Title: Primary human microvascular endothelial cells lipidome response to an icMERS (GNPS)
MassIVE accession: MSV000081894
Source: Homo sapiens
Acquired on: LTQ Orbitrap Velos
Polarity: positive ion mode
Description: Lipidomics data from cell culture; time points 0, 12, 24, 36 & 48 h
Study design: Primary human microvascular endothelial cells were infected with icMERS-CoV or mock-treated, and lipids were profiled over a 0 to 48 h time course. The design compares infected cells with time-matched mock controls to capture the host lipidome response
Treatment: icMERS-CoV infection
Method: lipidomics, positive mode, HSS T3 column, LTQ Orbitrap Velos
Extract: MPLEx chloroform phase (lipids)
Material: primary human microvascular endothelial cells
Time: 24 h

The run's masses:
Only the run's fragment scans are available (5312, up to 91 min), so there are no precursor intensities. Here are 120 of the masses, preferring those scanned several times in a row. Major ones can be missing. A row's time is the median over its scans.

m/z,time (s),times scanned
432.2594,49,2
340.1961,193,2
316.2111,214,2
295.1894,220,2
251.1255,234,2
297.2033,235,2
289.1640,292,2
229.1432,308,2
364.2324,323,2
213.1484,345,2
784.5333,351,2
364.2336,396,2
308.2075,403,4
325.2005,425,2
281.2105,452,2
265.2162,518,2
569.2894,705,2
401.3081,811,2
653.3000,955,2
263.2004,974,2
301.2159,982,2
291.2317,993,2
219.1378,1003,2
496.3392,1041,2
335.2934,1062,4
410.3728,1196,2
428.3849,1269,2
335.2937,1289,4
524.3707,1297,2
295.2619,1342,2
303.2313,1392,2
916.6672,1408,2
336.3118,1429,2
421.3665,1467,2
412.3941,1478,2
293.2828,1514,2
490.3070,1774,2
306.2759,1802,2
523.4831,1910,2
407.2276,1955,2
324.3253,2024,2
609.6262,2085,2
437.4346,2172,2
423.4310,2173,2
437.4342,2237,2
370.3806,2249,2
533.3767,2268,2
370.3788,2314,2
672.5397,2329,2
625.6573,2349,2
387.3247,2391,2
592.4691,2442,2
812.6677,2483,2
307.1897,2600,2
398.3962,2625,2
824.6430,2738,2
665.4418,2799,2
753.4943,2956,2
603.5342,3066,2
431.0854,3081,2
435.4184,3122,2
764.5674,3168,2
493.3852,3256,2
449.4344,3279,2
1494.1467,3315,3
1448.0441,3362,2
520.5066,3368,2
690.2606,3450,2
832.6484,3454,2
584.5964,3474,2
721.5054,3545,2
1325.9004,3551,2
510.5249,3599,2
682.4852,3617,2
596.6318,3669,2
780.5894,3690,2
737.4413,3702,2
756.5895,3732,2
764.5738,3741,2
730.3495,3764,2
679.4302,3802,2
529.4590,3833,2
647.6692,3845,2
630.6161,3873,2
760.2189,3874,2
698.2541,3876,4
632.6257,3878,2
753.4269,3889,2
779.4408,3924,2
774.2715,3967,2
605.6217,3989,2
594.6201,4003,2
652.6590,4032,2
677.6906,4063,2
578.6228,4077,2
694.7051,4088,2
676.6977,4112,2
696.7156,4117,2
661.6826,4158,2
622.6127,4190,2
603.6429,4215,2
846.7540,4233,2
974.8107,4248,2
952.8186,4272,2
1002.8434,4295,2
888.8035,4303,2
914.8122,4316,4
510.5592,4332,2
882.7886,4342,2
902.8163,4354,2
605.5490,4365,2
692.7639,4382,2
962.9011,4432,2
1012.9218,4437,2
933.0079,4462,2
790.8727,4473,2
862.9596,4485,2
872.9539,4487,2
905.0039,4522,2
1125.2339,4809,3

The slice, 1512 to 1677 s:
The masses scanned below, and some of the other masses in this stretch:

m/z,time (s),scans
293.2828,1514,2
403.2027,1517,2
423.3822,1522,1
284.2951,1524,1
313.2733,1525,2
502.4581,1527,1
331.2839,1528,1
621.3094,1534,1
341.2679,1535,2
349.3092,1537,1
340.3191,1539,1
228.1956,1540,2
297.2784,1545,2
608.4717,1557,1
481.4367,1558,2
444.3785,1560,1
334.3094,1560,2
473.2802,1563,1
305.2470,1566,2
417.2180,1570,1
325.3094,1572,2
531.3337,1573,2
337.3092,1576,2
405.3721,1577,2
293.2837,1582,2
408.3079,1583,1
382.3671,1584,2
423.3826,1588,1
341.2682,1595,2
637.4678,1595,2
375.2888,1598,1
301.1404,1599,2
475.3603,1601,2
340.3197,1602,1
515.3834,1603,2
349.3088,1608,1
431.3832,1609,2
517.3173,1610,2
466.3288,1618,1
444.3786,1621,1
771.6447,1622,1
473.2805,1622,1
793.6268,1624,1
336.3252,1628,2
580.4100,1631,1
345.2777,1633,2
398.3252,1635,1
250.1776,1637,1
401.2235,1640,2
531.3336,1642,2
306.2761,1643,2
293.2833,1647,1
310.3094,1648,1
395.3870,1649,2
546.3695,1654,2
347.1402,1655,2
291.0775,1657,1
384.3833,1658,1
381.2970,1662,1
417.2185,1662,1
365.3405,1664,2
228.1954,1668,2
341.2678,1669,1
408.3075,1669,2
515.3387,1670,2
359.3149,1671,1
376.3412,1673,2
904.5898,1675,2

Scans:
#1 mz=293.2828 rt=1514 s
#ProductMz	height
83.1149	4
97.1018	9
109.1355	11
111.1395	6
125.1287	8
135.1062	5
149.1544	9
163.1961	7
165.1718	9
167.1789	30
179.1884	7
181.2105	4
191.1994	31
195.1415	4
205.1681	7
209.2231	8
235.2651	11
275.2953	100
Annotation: Composition C20H37O+; not identified further. This scan alone may not settle the call. Much of the strong signal is not assigned to this ion.

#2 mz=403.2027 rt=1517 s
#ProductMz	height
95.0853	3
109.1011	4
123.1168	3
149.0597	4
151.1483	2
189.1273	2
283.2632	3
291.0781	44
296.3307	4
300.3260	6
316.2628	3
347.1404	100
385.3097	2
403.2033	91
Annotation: Tentative composition C23H32O4P+.
Peak assignments:
- 109.1011 C8H13+
- 291.0781 C15H16O4P+ (C8H16 lost)
- 347.1404 C19H24O4P+ (C4H8 lost)
- 403.2033 C23H32O4P+ (precursor)
Candidates for C23H31O4P [M+H]+, with the chance of each:
- 46% Cc1cc2c(c(C(C)(C)C)c1)OP(=O)(O)Oc1c(cc(C)cc1C(C)(C)C)C2
- 54% none of these

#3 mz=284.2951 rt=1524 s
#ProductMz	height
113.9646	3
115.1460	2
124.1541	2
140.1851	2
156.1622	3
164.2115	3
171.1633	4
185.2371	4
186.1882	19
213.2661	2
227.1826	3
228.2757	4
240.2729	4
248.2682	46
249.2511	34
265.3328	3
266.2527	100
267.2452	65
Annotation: Tentative composition C18H38NO+. Much of the strong signal is not assigned to this ion.

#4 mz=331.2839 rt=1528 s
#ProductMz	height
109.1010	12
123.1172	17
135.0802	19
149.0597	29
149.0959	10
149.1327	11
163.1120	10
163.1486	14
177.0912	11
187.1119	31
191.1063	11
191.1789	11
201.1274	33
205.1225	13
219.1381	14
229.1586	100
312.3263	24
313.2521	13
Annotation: Ion C19H39O4+, likely [M+H]+ of C19H38O4; structure open.

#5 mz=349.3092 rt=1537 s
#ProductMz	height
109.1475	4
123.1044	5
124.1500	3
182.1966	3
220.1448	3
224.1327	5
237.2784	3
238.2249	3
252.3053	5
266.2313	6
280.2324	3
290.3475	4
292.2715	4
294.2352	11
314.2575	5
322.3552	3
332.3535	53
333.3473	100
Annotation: Tentative composition C23H41O2+. This scan alone may not settle the call. Much of the strong signal is not assigned to this ion.

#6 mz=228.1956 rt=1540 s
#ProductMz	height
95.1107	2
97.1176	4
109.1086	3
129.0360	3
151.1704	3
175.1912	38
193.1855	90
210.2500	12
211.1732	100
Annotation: Composition C13H26NO2+; not identified further. This scan alone may not settle the call. Much of the strong signal is not assigned to this ion.

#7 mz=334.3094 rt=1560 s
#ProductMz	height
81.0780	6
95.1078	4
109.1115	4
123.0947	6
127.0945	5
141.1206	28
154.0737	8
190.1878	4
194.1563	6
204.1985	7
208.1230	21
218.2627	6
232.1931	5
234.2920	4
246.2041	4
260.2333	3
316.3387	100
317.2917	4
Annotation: Composition C22H40NO+; not identified further. This scan alone may not settle the call. Much of the strong signal is not assigned to this ion.

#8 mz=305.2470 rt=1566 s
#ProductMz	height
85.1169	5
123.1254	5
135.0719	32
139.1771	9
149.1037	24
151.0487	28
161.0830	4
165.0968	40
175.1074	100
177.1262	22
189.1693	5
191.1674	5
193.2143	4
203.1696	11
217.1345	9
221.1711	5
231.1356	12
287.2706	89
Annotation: Tentative composition C20H33O2+. This scan alone may not settle the call. Much of the strong signal is not assigned to this ion.

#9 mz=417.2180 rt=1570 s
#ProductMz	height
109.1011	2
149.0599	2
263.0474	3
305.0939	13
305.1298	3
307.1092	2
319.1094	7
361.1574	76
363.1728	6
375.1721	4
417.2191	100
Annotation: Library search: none. Candidate ion formulas, none certain: C24H34O4P+ 0.80. The first would be C24H33O4P as [M+H]+. Assuming C24H34O4P+: assigned product ions: 375.1721 C21H28O4P+, 363.1728 C20H28O4P+, 361.1574 C20H26O4P+, 319.1094 C17H20O4P+, 305.0939 C16H18O4P+. Precursor loses C4H8 to 361.1574.

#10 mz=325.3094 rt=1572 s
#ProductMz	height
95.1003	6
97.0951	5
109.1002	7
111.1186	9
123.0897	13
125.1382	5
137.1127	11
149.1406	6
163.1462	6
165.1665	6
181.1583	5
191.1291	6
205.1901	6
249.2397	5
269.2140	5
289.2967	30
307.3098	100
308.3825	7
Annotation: Composition C21H41O2+; not identified further. This scan alone may not settle the call. Much of the strong signal is not assigned to this ion.

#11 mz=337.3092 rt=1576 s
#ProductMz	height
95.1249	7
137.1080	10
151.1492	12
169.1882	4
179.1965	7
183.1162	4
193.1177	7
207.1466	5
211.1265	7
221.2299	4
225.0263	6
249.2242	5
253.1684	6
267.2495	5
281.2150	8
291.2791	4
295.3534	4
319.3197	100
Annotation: Composition C22H41O2+; not identified further. This scan alone may not settle the call. Much of the strong signal is not assigned to this ion.

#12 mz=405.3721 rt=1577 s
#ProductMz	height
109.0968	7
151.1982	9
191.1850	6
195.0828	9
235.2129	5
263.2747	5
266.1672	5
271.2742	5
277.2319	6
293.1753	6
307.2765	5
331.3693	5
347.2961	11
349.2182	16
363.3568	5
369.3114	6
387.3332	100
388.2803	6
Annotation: Tentative composition C27H49O2+. This scan alone may not settle the call. Much of the strong signal is not assigned to this ion.

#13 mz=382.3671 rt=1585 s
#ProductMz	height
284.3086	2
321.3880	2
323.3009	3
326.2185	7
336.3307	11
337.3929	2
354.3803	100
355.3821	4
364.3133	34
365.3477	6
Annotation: Tentative composition C24H48NO2+. This scan alone may not settle the call. Much of the strong signal is not assigned to this ion.

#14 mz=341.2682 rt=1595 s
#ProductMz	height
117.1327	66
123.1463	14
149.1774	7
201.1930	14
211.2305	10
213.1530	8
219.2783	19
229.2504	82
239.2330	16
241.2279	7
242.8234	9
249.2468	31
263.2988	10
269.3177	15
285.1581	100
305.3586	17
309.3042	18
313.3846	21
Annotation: Tentative composition C20H37O4+. This ion alone may not settle the call. Much of the strong signal is not assigned to this ion.

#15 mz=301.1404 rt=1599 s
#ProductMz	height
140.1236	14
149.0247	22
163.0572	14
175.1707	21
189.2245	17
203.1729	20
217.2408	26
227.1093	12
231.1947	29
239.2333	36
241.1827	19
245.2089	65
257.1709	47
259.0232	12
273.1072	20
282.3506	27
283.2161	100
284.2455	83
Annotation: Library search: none. Formula: undetermined.

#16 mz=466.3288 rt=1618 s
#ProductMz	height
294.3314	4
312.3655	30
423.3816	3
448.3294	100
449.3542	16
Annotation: Composition C23H49NO6P+; not identified further. This scan alone may not settle the call. Much of the strong signal is not assigned to this ion.

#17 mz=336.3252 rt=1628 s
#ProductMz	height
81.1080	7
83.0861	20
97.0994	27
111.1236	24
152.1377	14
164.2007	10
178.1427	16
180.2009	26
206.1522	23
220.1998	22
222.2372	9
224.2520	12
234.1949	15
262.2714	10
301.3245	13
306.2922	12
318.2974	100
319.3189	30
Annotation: Composition C22H42NO+; not identified further. This scan alone may not settle the call. Much of the strong signal is not assigned to this ion.

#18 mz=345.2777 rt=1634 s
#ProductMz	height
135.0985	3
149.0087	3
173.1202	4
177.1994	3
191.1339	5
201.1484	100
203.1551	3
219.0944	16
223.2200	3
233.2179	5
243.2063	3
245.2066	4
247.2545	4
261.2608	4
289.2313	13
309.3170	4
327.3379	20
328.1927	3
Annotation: Composition C23H37O2+; not identified further. This scan alone may not settle the call. Much of the strong signal is not assigned to this ion.

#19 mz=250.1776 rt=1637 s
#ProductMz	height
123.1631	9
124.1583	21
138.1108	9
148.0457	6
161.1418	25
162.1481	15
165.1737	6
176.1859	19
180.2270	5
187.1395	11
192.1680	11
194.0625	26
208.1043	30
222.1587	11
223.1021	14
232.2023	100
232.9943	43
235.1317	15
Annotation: Tentative composition C13H25NNaO2+. This ion alone may not settle the call. Much of the strong signal is not assigned to this ion.

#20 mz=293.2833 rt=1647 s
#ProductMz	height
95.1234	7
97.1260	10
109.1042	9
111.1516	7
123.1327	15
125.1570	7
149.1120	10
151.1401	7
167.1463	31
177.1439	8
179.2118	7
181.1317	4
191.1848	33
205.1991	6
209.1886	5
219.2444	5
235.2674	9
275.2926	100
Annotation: Composition C20H37O+; not identified further. This scan alone may not settle the call. Much of the strong signal is not assigned to this ion.

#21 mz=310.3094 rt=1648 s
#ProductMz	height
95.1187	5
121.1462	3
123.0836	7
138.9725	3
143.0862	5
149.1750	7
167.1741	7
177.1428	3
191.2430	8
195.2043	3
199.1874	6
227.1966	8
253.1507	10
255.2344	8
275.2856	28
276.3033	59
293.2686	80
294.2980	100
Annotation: Tentative composition C20H40NO+. This ion alone may not settle the call. Much of the strong signal is not assigned to this ion.

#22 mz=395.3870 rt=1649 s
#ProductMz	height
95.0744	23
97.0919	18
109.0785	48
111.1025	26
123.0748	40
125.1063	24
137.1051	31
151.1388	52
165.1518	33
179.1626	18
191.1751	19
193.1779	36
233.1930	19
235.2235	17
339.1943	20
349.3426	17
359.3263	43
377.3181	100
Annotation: Composition C26H51O2+; not identified further. This scan alone may not settle the call. Much of the strong signal is not assigned to this ion.

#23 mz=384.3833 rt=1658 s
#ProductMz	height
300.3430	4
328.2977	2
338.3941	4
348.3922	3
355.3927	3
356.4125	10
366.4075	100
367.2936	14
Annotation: Tentative composition C24H50NO2+. This scan alone may not settle the call. Much of the strong signal is not assigned to this ion.

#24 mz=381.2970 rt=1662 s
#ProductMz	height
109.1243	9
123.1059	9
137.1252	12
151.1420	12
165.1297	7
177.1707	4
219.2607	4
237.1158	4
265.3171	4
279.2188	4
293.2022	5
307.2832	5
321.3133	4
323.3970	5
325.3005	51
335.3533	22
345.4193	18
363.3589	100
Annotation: Tentative composition C21H42NaO4+. This scan alone may not settle the call. Much of the strong signal is not assigned to this ion.

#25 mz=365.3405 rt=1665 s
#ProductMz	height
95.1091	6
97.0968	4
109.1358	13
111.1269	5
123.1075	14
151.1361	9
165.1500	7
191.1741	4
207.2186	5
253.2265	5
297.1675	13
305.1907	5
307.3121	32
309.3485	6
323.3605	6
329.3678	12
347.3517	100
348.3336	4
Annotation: Composition C24H45O2+; not identified further. This scan alone may not settle the call. Much of the strong signal is not assigned to this ion.

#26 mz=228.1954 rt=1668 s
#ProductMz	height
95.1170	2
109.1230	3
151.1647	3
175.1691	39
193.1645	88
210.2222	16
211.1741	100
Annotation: Composition C13H26NO2+; not identified further. This scan alone may not settle the call. Much of the strong signal is not assigned to this ion.

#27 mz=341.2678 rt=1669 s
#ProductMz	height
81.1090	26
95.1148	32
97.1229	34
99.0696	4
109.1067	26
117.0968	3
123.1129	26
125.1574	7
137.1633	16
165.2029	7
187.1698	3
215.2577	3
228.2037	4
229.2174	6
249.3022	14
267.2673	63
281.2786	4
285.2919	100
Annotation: Tentative composition C20H37O4+. This scan alone may not settle the call. Much of the strong signal is not assigned to this ion.

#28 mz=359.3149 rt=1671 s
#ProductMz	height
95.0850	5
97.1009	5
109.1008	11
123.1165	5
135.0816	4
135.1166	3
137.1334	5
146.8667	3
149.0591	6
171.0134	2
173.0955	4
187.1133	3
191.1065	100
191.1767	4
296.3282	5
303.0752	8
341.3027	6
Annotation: Tentative composition C21H43O4+. This ion alone may not settle the call.

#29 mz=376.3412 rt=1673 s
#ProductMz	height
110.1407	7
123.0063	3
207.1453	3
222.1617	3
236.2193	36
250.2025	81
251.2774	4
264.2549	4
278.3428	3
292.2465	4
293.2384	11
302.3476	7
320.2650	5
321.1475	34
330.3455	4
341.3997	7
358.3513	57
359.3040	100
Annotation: Tentative composition C21H46NO4+.

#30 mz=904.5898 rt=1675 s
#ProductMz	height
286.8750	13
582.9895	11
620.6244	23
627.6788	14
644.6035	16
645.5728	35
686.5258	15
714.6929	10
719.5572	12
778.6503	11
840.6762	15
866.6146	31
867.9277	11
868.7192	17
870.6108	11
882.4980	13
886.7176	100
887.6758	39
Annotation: Tentative composition C47H87NO13P+. Much of the strong signal is not assigned to this ion.

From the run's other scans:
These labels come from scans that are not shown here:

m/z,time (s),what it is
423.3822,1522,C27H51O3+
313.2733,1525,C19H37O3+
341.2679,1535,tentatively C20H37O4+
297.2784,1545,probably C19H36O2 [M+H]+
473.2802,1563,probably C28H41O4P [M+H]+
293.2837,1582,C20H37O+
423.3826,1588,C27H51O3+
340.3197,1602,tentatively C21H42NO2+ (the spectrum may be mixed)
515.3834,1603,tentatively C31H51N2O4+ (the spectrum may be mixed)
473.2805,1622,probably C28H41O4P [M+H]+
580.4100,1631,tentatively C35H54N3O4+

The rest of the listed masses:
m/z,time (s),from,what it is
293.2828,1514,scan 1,probably C20H37O+ (the spectrum may be mixed)
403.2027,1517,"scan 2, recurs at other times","tentatively C23H32O4P+ (perhaps background, or a peak's tail)"
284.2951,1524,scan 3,tentatively C18H38NO+ (the spectrum may be mixed)
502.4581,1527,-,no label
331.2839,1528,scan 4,probably C19H38O4 [M+H]+
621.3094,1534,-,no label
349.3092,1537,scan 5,tentatively C23H41O2+ (the spectrum may be mixed)
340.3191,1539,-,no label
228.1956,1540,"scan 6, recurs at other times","probably C13H26NO2+ (the spectrum may be mixed) (perhaps background, or a peak's tail)"
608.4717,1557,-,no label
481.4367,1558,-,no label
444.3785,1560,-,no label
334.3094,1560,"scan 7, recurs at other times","probably C22H40NO+ (the spectrum may be mixed) (perhaps background, or a peak's tail)"
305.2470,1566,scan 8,tentatively C20H33O2+ (the spectrum may be mixed)
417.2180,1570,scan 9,no label
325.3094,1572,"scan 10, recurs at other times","probably C21H41O2+ (the spectrum may be mixed) (perhaps background, or a peak's tail)"
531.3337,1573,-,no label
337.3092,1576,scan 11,probably C22H41O2+ (the spectrum may be mixed)
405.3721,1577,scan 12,tentatively C27H49O2+ (the spectrum may be mixed)
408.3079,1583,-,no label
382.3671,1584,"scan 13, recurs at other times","tentatively C24H48NO2+ (the spectrum may be mixed) (perhaps background, or a peak's tail)"
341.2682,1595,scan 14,tentatively C20H37O4+ (the spectrum may be mixed)
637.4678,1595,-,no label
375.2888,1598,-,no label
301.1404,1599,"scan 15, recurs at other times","no label (perhaps background, or a peak's tail)"
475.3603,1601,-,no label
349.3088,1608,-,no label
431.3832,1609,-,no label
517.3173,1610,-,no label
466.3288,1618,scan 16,probably C23H49NO6P+ (the spectrum may be mixed)
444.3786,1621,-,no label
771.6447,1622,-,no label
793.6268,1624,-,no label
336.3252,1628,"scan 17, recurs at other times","probably C22H42NO+ (the spectrum may be mixed) (perhaps background, or a peak's tail)"
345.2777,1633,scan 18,probably C23H37O2+ (the spectrum may be mixed)
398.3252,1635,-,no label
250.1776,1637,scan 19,tentatively C13H25NNaO2+ (the spectrum may be mixed)
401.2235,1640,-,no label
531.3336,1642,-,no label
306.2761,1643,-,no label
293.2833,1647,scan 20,probably C20H37O+ (the spectrum may be mixed)
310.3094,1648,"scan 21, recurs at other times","tentatively C20H40NO+ (the spectrum may be mixed) (perhaps background, or a peak's tail)"
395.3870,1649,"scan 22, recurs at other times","probably C26H51O2+ (the spectrum may be mixed) (perhaps background, or a peak's tail)"
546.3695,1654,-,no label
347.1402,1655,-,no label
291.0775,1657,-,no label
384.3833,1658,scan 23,tentatively C24H50NO2+ (the spectrum may be mixed)
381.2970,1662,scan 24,tentatively C21H42NaO4+ (the spectrum may be mixed)
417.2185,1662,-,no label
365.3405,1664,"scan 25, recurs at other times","probably C24H45O2+ (the spectrum may be mixed) (perhaps background, or a peak's tail)"
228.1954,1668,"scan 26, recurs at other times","probably C13H26NO2+ (the spectrum may be mixed) (perhaps background, or a peak's tail)"
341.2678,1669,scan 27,tentatively C20H37O4+ (the spectrum may be mixed)
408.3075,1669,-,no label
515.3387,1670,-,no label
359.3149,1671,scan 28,tentatively C21H43O4+
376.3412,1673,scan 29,tentatively C21H46NO4+
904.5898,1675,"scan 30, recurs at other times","tentatively C47H87NO13P+ (the spectrum may be mixed) (perhaps background, or a peak's tail)"